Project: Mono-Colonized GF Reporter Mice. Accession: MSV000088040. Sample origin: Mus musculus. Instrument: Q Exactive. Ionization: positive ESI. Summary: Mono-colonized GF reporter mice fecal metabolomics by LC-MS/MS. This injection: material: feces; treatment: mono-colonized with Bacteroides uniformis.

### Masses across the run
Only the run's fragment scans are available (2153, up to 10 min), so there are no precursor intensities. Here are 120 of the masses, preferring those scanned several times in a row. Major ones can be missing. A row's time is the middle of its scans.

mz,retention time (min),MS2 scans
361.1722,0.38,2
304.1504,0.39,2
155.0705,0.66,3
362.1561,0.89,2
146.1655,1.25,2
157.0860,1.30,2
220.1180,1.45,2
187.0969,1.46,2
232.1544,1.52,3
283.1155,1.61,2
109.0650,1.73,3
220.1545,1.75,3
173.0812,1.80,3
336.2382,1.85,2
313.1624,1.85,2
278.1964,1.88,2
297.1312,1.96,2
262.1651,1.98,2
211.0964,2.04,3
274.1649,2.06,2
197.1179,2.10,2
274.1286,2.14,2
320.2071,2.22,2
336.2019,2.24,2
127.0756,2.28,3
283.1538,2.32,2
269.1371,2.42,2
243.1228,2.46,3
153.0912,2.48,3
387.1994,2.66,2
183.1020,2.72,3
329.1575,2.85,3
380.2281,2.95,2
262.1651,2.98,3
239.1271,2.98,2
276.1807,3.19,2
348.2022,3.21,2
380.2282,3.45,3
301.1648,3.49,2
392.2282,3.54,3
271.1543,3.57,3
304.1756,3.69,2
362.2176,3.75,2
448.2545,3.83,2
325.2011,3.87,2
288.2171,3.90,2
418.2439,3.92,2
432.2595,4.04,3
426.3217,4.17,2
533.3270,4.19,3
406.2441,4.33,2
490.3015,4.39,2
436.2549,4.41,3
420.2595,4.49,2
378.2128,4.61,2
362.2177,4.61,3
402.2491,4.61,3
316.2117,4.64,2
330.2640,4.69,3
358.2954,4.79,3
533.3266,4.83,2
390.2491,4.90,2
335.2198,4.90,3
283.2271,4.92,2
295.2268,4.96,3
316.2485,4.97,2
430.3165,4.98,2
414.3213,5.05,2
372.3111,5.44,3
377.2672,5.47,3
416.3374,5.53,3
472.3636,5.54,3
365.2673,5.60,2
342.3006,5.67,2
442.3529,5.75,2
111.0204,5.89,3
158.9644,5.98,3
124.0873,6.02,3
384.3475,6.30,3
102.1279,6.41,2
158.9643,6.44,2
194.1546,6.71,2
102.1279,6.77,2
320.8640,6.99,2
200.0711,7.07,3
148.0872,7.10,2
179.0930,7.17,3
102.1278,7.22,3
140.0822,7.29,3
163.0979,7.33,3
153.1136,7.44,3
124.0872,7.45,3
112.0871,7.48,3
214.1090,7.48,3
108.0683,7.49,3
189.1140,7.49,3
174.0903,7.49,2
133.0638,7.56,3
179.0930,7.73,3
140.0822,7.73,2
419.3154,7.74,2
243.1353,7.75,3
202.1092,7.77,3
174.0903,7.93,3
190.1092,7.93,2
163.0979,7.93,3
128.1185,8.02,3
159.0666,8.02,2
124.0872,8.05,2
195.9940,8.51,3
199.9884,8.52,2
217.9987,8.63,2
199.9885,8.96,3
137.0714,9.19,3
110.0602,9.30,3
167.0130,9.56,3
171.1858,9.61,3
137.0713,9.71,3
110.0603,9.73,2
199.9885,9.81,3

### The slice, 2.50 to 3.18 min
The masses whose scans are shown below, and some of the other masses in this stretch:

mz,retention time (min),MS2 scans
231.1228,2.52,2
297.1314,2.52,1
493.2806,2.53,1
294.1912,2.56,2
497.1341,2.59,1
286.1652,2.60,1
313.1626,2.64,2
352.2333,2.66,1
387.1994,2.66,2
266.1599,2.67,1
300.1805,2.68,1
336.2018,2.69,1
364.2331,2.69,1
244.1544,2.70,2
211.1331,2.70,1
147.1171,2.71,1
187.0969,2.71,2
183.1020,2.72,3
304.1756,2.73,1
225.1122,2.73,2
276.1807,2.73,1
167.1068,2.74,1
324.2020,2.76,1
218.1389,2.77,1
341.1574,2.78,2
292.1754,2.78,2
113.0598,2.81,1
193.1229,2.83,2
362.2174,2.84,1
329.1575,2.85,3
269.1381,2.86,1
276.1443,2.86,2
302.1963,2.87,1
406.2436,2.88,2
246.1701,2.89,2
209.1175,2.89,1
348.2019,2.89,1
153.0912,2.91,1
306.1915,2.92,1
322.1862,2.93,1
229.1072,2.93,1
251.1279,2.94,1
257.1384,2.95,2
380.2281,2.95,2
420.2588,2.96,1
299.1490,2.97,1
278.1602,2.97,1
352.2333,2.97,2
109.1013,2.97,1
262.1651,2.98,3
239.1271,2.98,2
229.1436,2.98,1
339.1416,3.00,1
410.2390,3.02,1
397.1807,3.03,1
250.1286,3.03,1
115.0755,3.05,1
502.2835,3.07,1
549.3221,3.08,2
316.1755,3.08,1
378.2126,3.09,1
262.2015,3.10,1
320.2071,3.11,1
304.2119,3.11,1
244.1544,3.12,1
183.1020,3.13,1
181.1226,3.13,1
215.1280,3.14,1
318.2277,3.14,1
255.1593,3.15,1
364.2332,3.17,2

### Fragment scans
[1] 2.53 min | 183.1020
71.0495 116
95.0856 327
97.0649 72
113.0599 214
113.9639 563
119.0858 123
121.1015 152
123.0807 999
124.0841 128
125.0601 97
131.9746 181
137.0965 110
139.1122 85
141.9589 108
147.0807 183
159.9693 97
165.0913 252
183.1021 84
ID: Likely formula C10H14O3 ([M+H]+, ion C10H15O3+).
Assigned peaks:
  71.0495 = C4H7O+
  95.0856 = C7H11+ (C3H4O3 lost)
  97.0649 = C6H9O+ (C4H6O2 lost)
  113.0599 = C6H9O2+ (C4H6O lost)
  119.0858 = C9H11+ (CH2O2 + H2O lost)
  125.0601 = C7H9O2+ (C3H6O lost)
  139.1122 = C9H15O+ (CO2 lost)
  147.0807 = C10H11O+ (2 H2O lost)
  165.0913 = C10H13O2+ (H2O lost)
  183.1021 = C10H15O3+ (precursor)

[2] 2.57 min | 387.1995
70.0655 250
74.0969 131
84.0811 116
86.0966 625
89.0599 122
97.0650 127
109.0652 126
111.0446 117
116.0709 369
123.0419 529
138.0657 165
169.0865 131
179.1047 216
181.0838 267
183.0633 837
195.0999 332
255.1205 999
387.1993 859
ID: Fragments with one fitting formula: 169.0865 C9H13O3+, 116.0709 C5H10NO2+, 111.0446 C6H7O2+, 109.0652 C7H9O+, 97.0650 C6H9O+, 89.0599 C4H9O2+, 86.0966 C5H12N+, 84.0811 C5H10N+, 74.0969 C4H12N+, 70.0655 C4H8N+. Formula: undetermined. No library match.

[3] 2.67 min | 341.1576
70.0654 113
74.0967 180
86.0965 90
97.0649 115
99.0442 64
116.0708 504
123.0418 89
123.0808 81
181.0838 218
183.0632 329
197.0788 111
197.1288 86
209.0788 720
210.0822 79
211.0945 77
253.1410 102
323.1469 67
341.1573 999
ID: Fragments with one fitting formula: 116.0708 C5H10NO2+, 99.0442 C5H7O2+, 97.0649 C6H9O+, 86.0965 C5H12N+, 74.0967 C4H12N+, 70.0654 C4H8N+. Formula: undetermined. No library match.

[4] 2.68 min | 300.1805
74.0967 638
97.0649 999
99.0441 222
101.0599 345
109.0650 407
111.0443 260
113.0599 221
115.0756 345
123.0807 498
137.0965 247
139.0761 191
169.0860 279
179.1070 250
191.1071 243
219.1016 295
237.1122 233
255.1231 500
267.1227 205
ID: Composition C15H26NO5+; not identified further.
Assigned peaks:
  97.0649 = C6H9O+
  99.0441 = C5H7O2+
  101.0599 = C5H9O2+
  109.0650 = C7H9O+
  111.0443 = C6H7O2+
  113.0599 = C6H9O2+
  115.0756 = C6H11O2+
  139.0761 = C8H11O2+
  169.0860 = C9H13O3+
  179.1070 = C11H15O2+
  191.1071 = C12H15O2+
  219.1016 = C13H15O3+
  237.1122 = C13H17O4+
  255.1231 = C13H19O5+ (C2H7N lost)

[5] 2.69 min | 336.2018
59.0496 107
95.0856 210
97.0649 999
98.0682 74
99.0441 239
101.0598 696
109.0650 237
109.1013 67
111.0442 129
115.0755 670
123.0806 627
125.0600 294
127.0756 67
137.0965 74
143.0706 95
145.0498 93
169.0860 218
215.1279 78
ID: Likely formula C15H26O7 ([M+NH4]+, ion C15H30NO7+).
Assigned peaks:
  59.0496 = C3H7O+
  95.0856 = C7H11+
  97.0649 = C6H9O+
  99.0441 = C5H7O2+
  101.0598 = C5H9O2+
  109.0650 = C7H9O+
  109.1013 = C8H13+
  111.0442 = C6H7O2+
  115.0755 = C6H11O2+
  125.0600 = C7H9O2+
  127.0756 = C7H11O2+
  143.0706 = C7H11O3+
  145.0498 = C6H9O4+
  169.0860 = C9H13O3+
  215.1279 = C11H19O4+

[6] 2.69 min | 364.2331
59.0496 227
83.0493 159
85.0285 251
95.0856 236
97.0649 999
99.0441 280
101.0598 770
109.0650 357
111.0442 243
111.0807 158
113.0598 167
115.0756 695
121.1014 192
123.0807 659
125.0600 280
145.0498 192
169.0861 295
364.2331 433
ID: Likely formula C17H30O7 ([M+NH4]+, ion C17H34NO7+).
Assigned peaks:
  59.0496 = C3H7O+
  83.0493 = C5H7O+
  85.0285 = C4H5O2+
  95.0856 = C7H11+
  97.0649 = C6H9O+
  99.0441 = C5H7O2+
  101.0598 = C5H9O2+
  109.0650 = C7H9O+
  111.0442 = C6H7O2+
  111.0807 = C7H11O+
  113.0598 = C6H9O2+
  115.0756 = C6H11O2+
  125.0600 = C7H9O2+
  145.0498 = C6H9O4+
  169.0861 = C9H13O3+
  364.2331 = C17H34NO7+ (precursor)

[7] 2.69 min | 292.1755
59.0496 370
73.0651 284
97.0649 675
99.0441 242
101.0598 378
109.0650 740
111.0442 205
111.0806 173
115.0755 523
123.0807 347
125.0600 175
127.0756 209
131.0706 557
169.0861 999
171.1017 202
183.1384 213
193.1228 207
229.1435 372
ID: Likely formula C13H22O6 ([M+NH4]+, ion C13H26NO6+).
Assigned peaks:
  59.0496 = C3H7O+
  73.0651 = C4H9O+
  97.0649 = C6H9O+
  99.0441 = C5H7O2+
  101.0598 = C5H9O2+
  109.0650 = C7H9O+
  111.0442 = C6H7O2+
  111.0806 = C7H11O+
  115.0755 = C6H11O2+
  125.0600 = C7H9O2+
  127.0756 = C7H11O2+
  131.0706 = C6H11O3+
  171.1017 = C9H15O3+
  183.1384 = C11H19O2+
  193.1228 = C12H17O2+
  229.1435 = C12H21O4+ (CH5NO2 lost)

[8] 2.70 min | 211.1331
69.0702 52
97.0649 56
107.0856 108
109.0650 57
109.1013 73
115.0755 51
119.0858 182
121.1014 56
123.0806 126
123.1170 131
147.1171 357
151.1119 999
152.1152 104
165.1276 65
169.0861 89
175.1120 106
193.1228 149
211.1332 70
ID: Composition C12H19O3+; not identified further.
Assigned peaks:
  69.0702 = C5H9+
  97.0649 = C6H9O+
  107.0856 = C8H11+
  109.0650 = C7H9O+
  109.1013 = C8H13+
  115.0755 = C6H11O2+ (C6H8O lost)
  119.0858 = C9H11+ (C3H8O3 lost)
  123.1170 = C9H15+ (C3H4O3 lost)
  147.1171 = C11H15+ (CH2O2 + H2O lost)
  151.1119 = C10H15O+ (C2H4O2 lost)
  165.1276 = C11H17O+ (CH2O2 lost)
  169.0861 = C9H13O3+ (C3H6 lost)
  175.1120 = C12H15O+ (2 H2O lost)
  193.1228 = C12H17O2+ (H2O lost)
  211.1332 = C12H19O3+ (precursor)

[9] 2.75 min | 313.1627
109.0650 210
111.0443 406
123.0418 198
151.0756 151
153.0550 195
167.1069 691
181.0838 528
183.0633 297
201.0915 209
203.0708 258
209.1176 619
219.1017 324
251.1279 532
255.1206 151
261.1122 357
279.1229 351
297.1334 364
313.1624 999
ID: Ion formula probably C14H26NaO6+.
Assigned peaks:
  109.0650 = C7H9O+
  111.0443 = C6H7O2+
  123.0418 = C5H8NaO2+
  151.0756 = C9H11O2+
  153.0550 = C8H9O3+
  167.1069 = C10H15O2+
  181.0838 = C8H14NaO3+
  183.0633 = C7H12NaO4+
  209.1176 = C12H17O3+
  255.1206 = C11H20NaO5+ (C3H6O lost)
  313.1624 = C14H26NaO6+ (precursor)

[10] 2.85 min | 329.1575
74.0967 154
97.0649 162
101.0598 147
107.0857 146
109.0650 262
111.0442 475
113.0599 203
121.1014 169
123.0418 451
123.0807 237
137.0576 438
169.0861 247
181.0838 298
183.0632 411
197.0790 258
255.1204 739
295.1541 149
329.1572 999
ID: Ion formula probably C14H26NaO7+. A better scan would help confirm this.
Assigned peaks:
  97.0649 = C6H9O+
  101.0598 = C5H9O2+
  107.0857 = C8H11+
  109.0650 = C7H9O+
  111.0442 = C6H7O2+
  113.0599 = C6H9O2+
  123.0418 = C5H8NaO2+
  137.0576 = C6H10NaO2+
  169.0861 = C9H13O3+
  181.0838 = C8H14NaO3+
  183.0632 = C7H12NaO4+
  197.0790 = C8H14NaO4+
  255.1204 = C11H20NaO5+ (C3H6O2 lost)
  329.1572 = C14H26NaO7+ (precursor)

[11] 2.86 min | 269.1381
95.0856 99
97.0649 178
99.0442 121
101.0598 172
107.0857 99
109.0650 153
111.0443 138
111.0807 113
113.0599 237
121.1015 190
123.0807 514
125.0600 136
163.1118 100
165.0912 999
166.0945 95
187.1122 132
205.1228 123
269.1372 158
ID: Composition C14H21O5+; not identified further. A better scan would help confirm this.
Assigned peaks:
  95.0856 = C7H11+
  97.0649 = C6H9O+
  99.0442 = C5H7O2+
  101.0598 = C5H9O2+
  107.0857 = C8H11+
  109.0650 = C7H9O+
  111.0443 = C6H7O2+
  111.0807 = C7H11O+
  113.0599 = C6H9O2+
  125.0600 = C7H9O2+
  163.1118 = C11H15O+
  165.0912 = C10H13O2+
  187.1122 = C13H15O+
  205.1228 = C13H17O2+ (CH2O2 + H2O lost)
  269.1372 = C14H21O5+ (precursor)

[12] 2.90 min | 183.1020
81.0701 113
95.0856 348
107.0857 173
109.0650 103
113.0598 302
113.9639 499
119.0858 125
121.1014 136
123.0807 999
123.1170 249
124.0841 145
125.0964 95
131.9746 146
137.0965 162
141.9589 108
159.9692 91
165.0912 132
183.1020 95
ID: Likely formula C10H14O3 ([M+H]+, ion C10H15O3+).
Assigned peaks:
  81.0701 = C6H9+
  95.0856 = C7H11+ (C3H4O3 lost)
  107.0857 = C8H11+ (C2H4O3 lost)
  109.0650 = C7H9O+ (C3H6O2 lost)
  113.0598 = C6H9O2+ (C4H6O lost)
  119.0858 = C9H11+ (CH2O2 + H2O lost)
  125.0964 = C8H13O+ (C2H2O2 lost)
  165.0912 = C10H13O2+ (H2O lost)
  183.1020 = C10H15O3+ (precursor)

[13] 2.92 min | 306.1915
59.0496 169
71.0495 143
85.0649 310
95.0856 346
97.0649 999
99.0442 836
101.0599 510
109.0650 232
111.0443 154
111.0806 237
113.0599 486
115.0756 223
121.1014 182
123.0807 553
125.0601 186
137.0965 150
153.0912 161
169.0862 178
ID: Likely formula C14H24O6 ([M+NH4]+, ion C14H28NO6+).
Assigned peaks:
  59.0496 = C3H7O+
  71.0495 = C4H7O+
  85.0649 = C5H9O+
  95.0856 = C7H11+
  97.0649 = C6H9O+
  99.0442 = C5H7O2+
  101.0599 = C5H9O2+
  109.0650 = C7H9O+
  111.0443 = C6H7O2+
  111.0806 = C7H11O+
  113.0599 = C6H9O2+
  115.0756 = C6H11O2+
  125.0601 = C7H9O2+
  153.0912 = C9H13O2+

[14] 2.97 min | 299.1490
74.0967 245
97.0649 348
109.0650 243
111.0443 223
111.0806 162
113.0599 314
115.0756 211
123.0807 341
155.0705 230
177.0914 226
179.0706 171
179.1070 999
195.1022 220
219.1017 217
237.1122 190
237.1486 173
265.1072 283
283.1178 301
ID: Ion formula probably C15H23O6+. This ion alone may not settle the call.
Assigned peaks:
  97.0649 = C6H9O+
  109.0650 = C7H9O+
  111.0443 = C6H7O2+
  111.0806 = C7H11O+
  113.0599 = C6H9O2+
  115.0756 = C6H11O2+
  155.0705 = C8H11O3+
  177.0914 = C11H13O2+
  179.0706 = C10H11O3+
  179.1070 = C11H15O2+
  195.1022 = C11H15O3+
  219.1017 = C13H15O3+
  237.1122 = C13H17O4+ (C2H6O2 lost)
  237.1486 = C14H21O3+ (CH2O3 lost)
  265.1072 = C14H17O5+
  283.1178 = C14H19O6+ (CH4 lost)

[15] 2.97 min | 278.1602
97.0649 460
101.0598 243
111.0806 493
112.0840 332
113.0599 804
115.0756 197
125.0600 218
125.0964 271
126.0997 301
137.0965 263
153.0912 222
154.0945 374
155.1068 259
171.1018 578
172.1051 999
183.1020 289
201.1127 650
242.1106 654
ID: Ion formula probably C12H24NO6+. This ion alone may not settle the call.
Assigned peaks:
  97.0649 = C6H9O+
  101.0598 = C5H9O2+
  111.0806 = C7H11O+
  113.0599 = C6H9O2+
  115.0756 = C6H11O2+
  125.0600 = C7H9O2+
  125.0964 = C8H13O+
  153.0912 = C9H13O2+
  155.1068 = C9H15O2+
  171.1018 = C9H15O3+
  183.1020 = C10H15O3+
  201.1127 = C10H17O4+ (C2H7NO2 lost)

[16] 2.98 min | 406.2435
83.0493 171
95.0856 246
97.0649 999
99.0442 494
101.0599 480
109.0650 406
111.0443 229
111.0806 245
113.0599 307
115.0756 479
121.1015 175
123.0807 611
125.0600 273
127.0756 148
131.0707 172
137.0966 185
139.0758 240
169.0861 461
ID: Likely formula C19H32O8 ([M+NH4]+, ion C19H36NO8+).
Assigned peaks:
  83.0493 = C5H7O+
  95.0856 = C7H11+
  97.0649 = C6H9O+
  99.0442 = C5H7O2+
  101.0599 = C5H9O2+
  109.0650 = C7H9O+
  111.0443 = C6H7O2+
  111.0806 = C7H11O+
  113.0599 = C6H9O2+
  115.0756 = C6H11O2+
  125.0600 = C7H9O2+
  127.0756 = C7H11O2+
  131.0707 = C6H11O3+
  139.0758 = C8H11O2+
  169.0861 = C9H13O3+

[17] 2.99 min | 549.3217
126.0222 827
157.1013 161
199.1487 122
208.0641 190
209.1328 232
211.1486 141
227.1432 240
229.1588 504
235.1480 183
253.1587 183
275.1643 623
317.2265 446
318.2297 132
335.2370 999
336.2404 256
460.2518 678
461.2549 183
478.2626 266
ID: Ion formula probably C26H49N2O8S+. Likely class: Steroids and steroid derivatives. A better scan would help confirm this.
Assigned peaks:
  126.0222 = C2H8NO3S+
  157.1013 = C12H13+
  199.1487 = C15H19+
  208.0641 = C7H14NO4S+
  211.1486 = C16H19+
  227.1432 = C16H19O+
  229.1588 = C16H21O+
  275.1643 = C17H23O3+
  317.2265 = C16H33N2O2S+
  460.2518 = C26H38NO4S+
  478.2626 = C26H40NO5S+

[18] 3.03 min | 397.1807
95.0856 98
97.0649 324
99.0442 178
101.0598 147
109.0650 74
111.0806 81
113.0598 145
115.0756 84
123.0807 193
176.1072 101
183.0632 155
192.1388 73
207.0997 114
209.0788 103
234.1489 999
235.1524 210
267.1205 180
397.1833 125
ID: Ion formula probably C19H29N2O5S+. A better scan would help confirm this.
Assigned peaks:
  95.0856 = C7H11+
  97.0649 = C6H9O+
  99.0442 = C5H7O2+
  101.0598 = C5H9O2+
  109.0650 = C7H9O+
  111.0806 = C7H11O+
  113.0598 = C6H9O2+
  115.0756 = C6H11O2+
  176.1072 = C11H14NO+
  192.1388 = C12H18NO+
  234.1489 = C14H20NO2+
  267.1205 = C18H19S+
  397.1833 = C19H29N2O5S+ (precursor)

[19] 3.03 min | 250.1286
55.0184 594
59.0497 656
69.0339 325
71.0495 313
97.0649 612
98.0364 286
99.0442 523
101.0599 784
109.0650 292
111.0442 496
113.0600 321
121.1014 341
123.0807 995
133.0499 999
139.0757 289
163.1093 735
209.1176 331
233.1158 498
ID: Ion formula probably C10H20NO6+.
Assigned peaks:
  55.0184 = C3H3O+
  59.0497 = C3H7O+
  69.0339 = C4H5O+
  71.0495 = C4H7O+
  97.0649 = C6H9O+
  99.0442 = C5H7O2+
  101.0599 = C5H9O2+
  109.0650 = C7H9O+
  111.0442 = C6H7O2+
  113.0600 = C6H9O2+
  133.0499 = C5H9O4+
  139.0757 = C8H11O2+

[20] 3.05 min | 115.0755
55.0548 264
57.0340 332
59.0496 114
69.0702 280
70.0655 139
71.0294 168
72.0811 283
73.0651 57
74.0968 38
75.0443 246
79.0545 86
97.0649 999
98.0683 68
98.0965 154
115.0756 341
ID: Mass differences fit H2O to 97.0649, CH2O2 to 69.0702, C2H4O2 to 55.0548. Fragments with one fitting formula: 97.0649 C6H9O+, 75.0443 C3H7O2+, 73.0651 C4H9O+, 70.0655 C4H8N+, 69.0702 C5H9+, 59.0496 C3H7O+, 57.0340 C3H5O+, 55.0548 C4H7+. Formula: undetermined. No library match.

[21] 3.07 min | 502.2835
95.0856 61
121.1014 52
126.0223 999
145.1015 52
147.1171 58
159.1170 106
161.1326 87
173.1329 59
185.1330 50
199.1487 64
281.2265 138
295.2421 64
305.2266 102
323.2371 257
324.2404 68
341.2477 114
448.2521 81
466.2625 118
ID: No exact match. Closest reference: taurohyocholic acid, CC(CCC(=O)NCCS(=O)(=O)O)C1CCC2C3C(O)C(O)C4CC(O)CCC4(C)C3CCC12C ([M+H]+ 516.2990), shifted by -14.0157 (-CH2). Formula C25H43NO7S, [M+H]+. The scaffold is a hypothesis.
Assigned peaks:
  95.0856 = C7H11+
  126.0223 = C2H8NO3S+
  145.1015 = C11H13+
  147.1171 = C11H15+
  159.1170 = C12H15+
  161.1326 = C12H17+
  173.1329 = C13H17+
  185.1330 = C14H17+
  199.1487 = C15H19+
  295.2421 = C22H31+
  305.2266 = C23H29+
  323.2371 = C23H31O+
  341.2477 = C23H33O2+
  448.2521 = C25H38NO4S+ (3 H2O lost)
  466.2625 = C25H40NO5S+ (2 H2O lost)

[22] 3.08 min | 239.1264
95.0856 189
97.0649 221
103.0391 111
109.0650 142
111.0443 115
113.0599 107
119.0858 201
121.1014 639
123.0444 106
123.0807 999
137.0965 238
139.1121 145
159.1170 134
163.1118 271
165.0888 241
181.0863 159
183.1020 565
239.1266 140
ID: Ion formula probably C11H20NaO4+. A better scan would help confirm this.
Assigned peaks:
  95.0856 = C7H11+
  97.0649 = C6H9O+
  103.0391 = C4H7O3+
  109.0650 = C7H9O+
  111.0443 = C6H7O2+
  113.0599 = C6H9O2+
  119.0858 = C9H11+
  123.0444 = C7H7O2+
  139.1121 = C9H15O+
  163.1118 = C11H15O+
  165.0888 = C8H14NaO2+ (C3H6O2 lost)
  183.1020 = C10H15O3+
  239.1266 = C11H20NaO4+ (precursor)

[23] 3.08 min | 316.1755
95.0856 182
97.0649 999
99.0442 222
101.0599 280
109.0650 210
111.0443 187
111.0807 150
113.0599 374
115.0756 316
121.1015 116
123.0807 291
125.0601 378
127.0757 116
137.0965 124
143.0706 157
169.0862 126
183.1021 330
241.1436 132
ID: Ion formula probably C15H26NO6+.
Assigned peaks:
  95.0856 = C7H11+
  97.0649 = C6H9O+
  99.0442 = C5H7O2+
  101.0599 = C5H9O2+
  109.0650 = C7H9O+
  111.0443 = C6H7O2+
  111.0807 = C7H11O+
  113.0599 = C6H9O2+
  115.0756 = C6H11O2+
  125.0601 = C7H9O2+
  127.0757 = C7H11O2+
  143.0706 = C7H11O3+
  169.0862 = C9H13O3+
  183.1021 = C10H15O3+
  241.1436 = C13H21O4+ (C2H5NO2 lost)

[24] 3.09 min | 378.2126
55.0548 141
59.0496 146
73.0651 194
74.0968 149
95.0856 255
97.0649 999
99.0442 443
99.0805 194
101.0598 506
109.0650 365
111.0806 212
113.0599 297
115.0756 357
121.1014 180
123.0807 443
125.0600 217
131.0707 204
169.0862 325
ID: Composition C17H32NO8+; not identified further.
Assigned peaks:
  55.0548 = C4H7+
  59.0496 = C3H7O+
  73.0651 = C4H9O+
  95.0856 = C7H11+
  97.0649 = C6H9O+
  99.0442 = C5H7O2+
  99.0805 = C6H11O+
  101.0598 = C5H9O2+
  109.0650 = C7H9O+
  111.0806 = C7H11O+
  113.0599 = C6H9O2+
  115.0756 = C6H11O2+
  125.0600 = C7H9O2+
  131.0707 = C6H11O3+
  169.0862 = C9H13O3+

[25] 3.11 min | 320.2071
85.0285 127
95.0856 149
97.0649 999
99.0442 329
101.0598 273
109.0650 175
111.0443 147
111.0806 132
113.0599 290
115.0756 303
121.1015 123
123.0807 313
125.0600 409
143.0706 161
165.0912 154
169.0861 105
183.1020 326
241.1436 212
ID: Likely formula C15H26O6 ([M+NH4]+, ion C15H30NO6+).
Assigned peaks:
  85.0285 = C4H5O2+
  95.0856 = C7H11+
  97.0649 = C6H9O+
  99.0442 = C5H7O2+
  101.0598 = C5H9O2+
  109.0650 = C7H9O+
  111.0443 = C6H7O2+
  111.0806 = C7H11O+
  113.0599 = C6H9O2+
  115.0756 = C6H11O2+
  125.0600 = C7H9O2+
  143.0706 = C7H11O3+
  165.0912 = C10H13O2+
  169.0861 = C9H13O3+
  241.1436 = C13H21O4+

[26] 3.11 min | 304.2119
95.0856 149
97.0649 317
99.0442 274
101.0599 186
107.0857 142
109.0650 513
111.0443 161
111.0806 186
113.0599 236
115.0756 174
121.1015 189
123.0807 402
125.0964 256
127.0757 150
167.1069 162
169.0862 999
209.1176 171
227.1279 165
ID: Likely formula C15H26O5 ([M+NH4]+, ion C15H30NO5+). A better scan would help confirm this.
Assigned peaks:
  95.0856 = C7H11+
  97.0649 = C6H9O+
  99.0442 = C5H7O2+
  101.0599 = C5H9O2+
  107.0857 = C8H11+
  109.0650 = C7H9O+
  111.0443 = C6H7O2+
  111.0806 = C7H11O+
  113.0599 = C6H9O2+
  115.0756 = C6H11O2+
  125.0964 = C8H13O+
  127.0757 = C7H11O2+
  167.1069 = C10H15O2+
  209.1176 = C12H17O3+
  227.1279 = C12H19O4+

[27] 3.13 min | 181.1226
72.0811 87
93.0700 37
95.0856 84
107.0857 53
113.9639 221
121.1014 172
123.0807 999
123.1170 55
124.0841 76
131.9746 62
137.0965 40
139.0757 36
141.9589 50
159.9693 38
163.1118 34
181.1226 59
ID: Likely formula C11H16O2 ([M+H]+, ion C11H17O2+). A better scan would help confirm this.
Assigned peaks:
  95.0856 = C7H11+ (C4H6O2 lost)
  107.0857 = C8H11+ (C3H6O2 lost)
  123.1170 = C9H15+ (C2H2O2 lost)
  181.1226 = C11H17O2+ (precursor)

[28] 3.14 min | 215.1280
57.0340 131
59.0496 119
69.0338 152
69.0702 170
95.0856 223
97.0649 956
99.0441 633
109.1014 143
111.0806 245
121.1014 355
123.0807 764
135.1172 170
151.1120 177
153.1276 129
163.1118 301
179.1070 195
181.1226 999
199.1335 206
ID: Composition C11H19O4+; not identified further.
Assigned peaks:
  57.0340 = C3H5O+
  59.0496 = C3H7O+
  69.0338 = C4H5O+
  69.0702 = C5H9+
  95.0856 = C7H11+
  97.0649 = C6H9O+
  99.0441 = C5H7O2+
  109.1014 = C8H13+
  111.0806 = C7H11O+
  135.1172 = C10H15+ (CH4O4 lost)
  151.1120 = C10H15O+ (CH2O2 + H2O lost)
  153.1276 = C10H17O+ (CH2O3 lost)
  179.1070 = C11H15O2+ (2 H2O lost)

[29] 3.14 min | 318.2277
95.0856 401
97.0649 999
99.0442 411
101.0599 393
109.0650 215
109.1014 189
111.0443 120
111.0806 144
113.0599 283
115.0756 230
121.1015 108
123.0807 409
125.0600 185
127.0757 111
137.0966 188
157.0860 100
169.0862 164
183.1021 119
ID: Likely formula C16H28O5 ([M+NH4]+, ion C16H32NO5+).
Assigned peaks:
  95.0856 = C7H11+
  97.0649 = C6H9O+
  99.0442 = C5H7O2+
  101.0599 = C5H9O2+
  109.0650 = C7H9O+
  109.1014 = C8H13+
  111.0443 = C6H7O2+
  111.0806 = C7H11O+
  113.0599 = C6H9O2+
  115.0756 = C6H11O2+
  125.0600 = C7H9O2+
  127.0757 = C7H11O2+
  157.0860 = C8H13O3+
  169.0862 = C9H13O3+

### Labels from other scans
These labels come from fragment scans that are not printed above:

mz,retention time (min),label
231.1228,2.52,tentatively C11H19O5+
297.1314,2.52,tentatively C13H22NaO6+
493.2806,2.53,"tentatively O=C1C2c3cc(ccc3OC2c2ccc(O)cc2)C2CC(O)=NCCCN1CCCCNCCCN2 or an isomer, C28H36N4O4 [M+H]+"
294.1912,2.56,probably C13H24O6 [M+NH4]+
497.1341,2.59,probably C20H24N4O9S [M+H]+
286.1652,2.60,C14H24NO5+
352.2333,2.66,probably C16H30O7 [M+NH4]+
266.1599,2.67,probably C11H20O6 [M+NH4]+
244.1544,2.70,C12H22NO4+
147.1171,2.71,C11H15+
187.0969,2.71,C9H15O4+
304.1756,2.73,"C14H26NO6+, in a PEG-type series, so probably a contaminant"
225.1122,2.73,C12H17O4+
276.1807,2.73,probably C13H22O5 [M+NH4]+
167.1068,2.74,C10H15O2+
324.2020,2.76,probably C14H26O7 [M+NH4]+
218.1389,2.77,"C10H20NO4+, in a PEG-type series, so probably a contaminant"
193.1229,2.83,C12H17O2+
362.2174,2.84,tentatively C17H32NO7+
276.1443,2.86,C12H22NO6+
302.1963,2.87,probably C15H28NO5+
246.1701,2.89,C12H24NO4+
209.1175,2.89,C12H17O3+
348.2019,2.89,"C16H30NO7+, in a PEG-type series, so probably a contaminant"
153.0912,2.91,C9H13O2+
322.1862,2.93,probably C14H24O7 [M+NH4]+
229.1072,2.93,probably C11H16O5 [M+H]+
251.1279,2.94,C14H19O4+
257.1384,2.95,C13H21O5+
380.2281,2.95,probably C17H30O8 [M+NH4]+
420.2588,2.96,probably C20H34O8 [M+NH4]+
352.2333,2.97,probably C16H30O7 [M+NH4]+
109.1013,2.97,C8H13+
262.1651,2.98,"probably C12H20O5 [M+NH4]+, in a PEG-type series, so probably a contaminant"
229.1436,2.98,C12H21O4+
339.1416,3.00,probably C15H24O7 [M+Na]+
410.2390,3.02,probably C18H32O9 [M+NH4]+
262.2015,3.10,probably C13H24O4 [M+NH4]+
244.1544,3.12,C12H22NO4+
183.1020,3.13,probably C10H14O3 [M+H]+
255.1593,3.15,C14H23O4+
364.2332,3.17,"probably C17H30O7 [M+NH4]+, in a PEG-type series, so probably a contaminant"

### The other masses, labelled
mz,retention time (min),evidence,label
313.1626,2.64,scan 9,tentatively C14H26NaO6+
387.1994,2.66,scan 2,unknown
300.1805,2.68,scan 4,C15H26NO5+
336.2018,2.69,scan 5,probably C15H26O7 [M+NH4]+
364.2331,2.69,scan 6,probably C17H30O7 [M+NH4]+
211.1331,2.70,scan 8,C12H19O3+
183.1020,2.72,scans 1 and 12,probably C10H14O3 [M+H]+
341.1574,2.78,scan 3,unknown
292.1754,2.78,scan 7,probably C13H22O6 [M+NH4]+
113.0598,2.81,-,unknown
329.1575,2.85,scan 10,tentatively C14H26NaO7+
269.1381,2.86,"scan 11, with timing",probably [M+H-2H2O]+ of the molecule that gives 322.1862 (C14H24O7)
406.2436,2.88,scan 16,probably C19H32O8 [M+NH4]+
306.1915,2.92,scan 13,"probably C14H24O6 [M+NH4]+, in a PEG-type series, so probably a contaminant"
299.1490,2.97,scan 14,tentatively C15H23O6+
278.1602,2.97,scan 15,tentatively C12H24NO6+
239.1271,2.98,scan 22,tentatively C11H20NaO4+
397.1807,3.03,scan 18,tentatively C19H29N2O5S+
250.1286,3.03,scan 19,tentatively C10H20NO6+
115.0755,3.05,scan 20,unknown
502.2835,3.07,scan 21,probably C25H43NO7S [M+H]+
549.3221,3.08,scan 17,tentatively C26H49N2O8S+
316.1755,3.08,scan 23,tentatively C15H26NO6+
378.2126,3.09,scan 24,C17H32NO8+
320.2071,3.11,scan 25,"probably C15H26O6 [M+NH4]+, in a PEG-type series, so probably a contaminant"
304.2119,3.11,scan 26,probably C15H26O5 [M+NH4]+
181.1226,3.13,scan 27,probably C11H16O2 [M+H]+
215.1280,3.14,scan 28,C11H19O4+
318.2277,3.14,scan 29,probably C16H28O5 [M+NH4]+

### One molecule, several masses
- At 2.93 min, 2 masses probably come from one molecule, C14H24O7: 322.1862 [M+NH4]+ and 269.1381 [M+H-2H2O]+.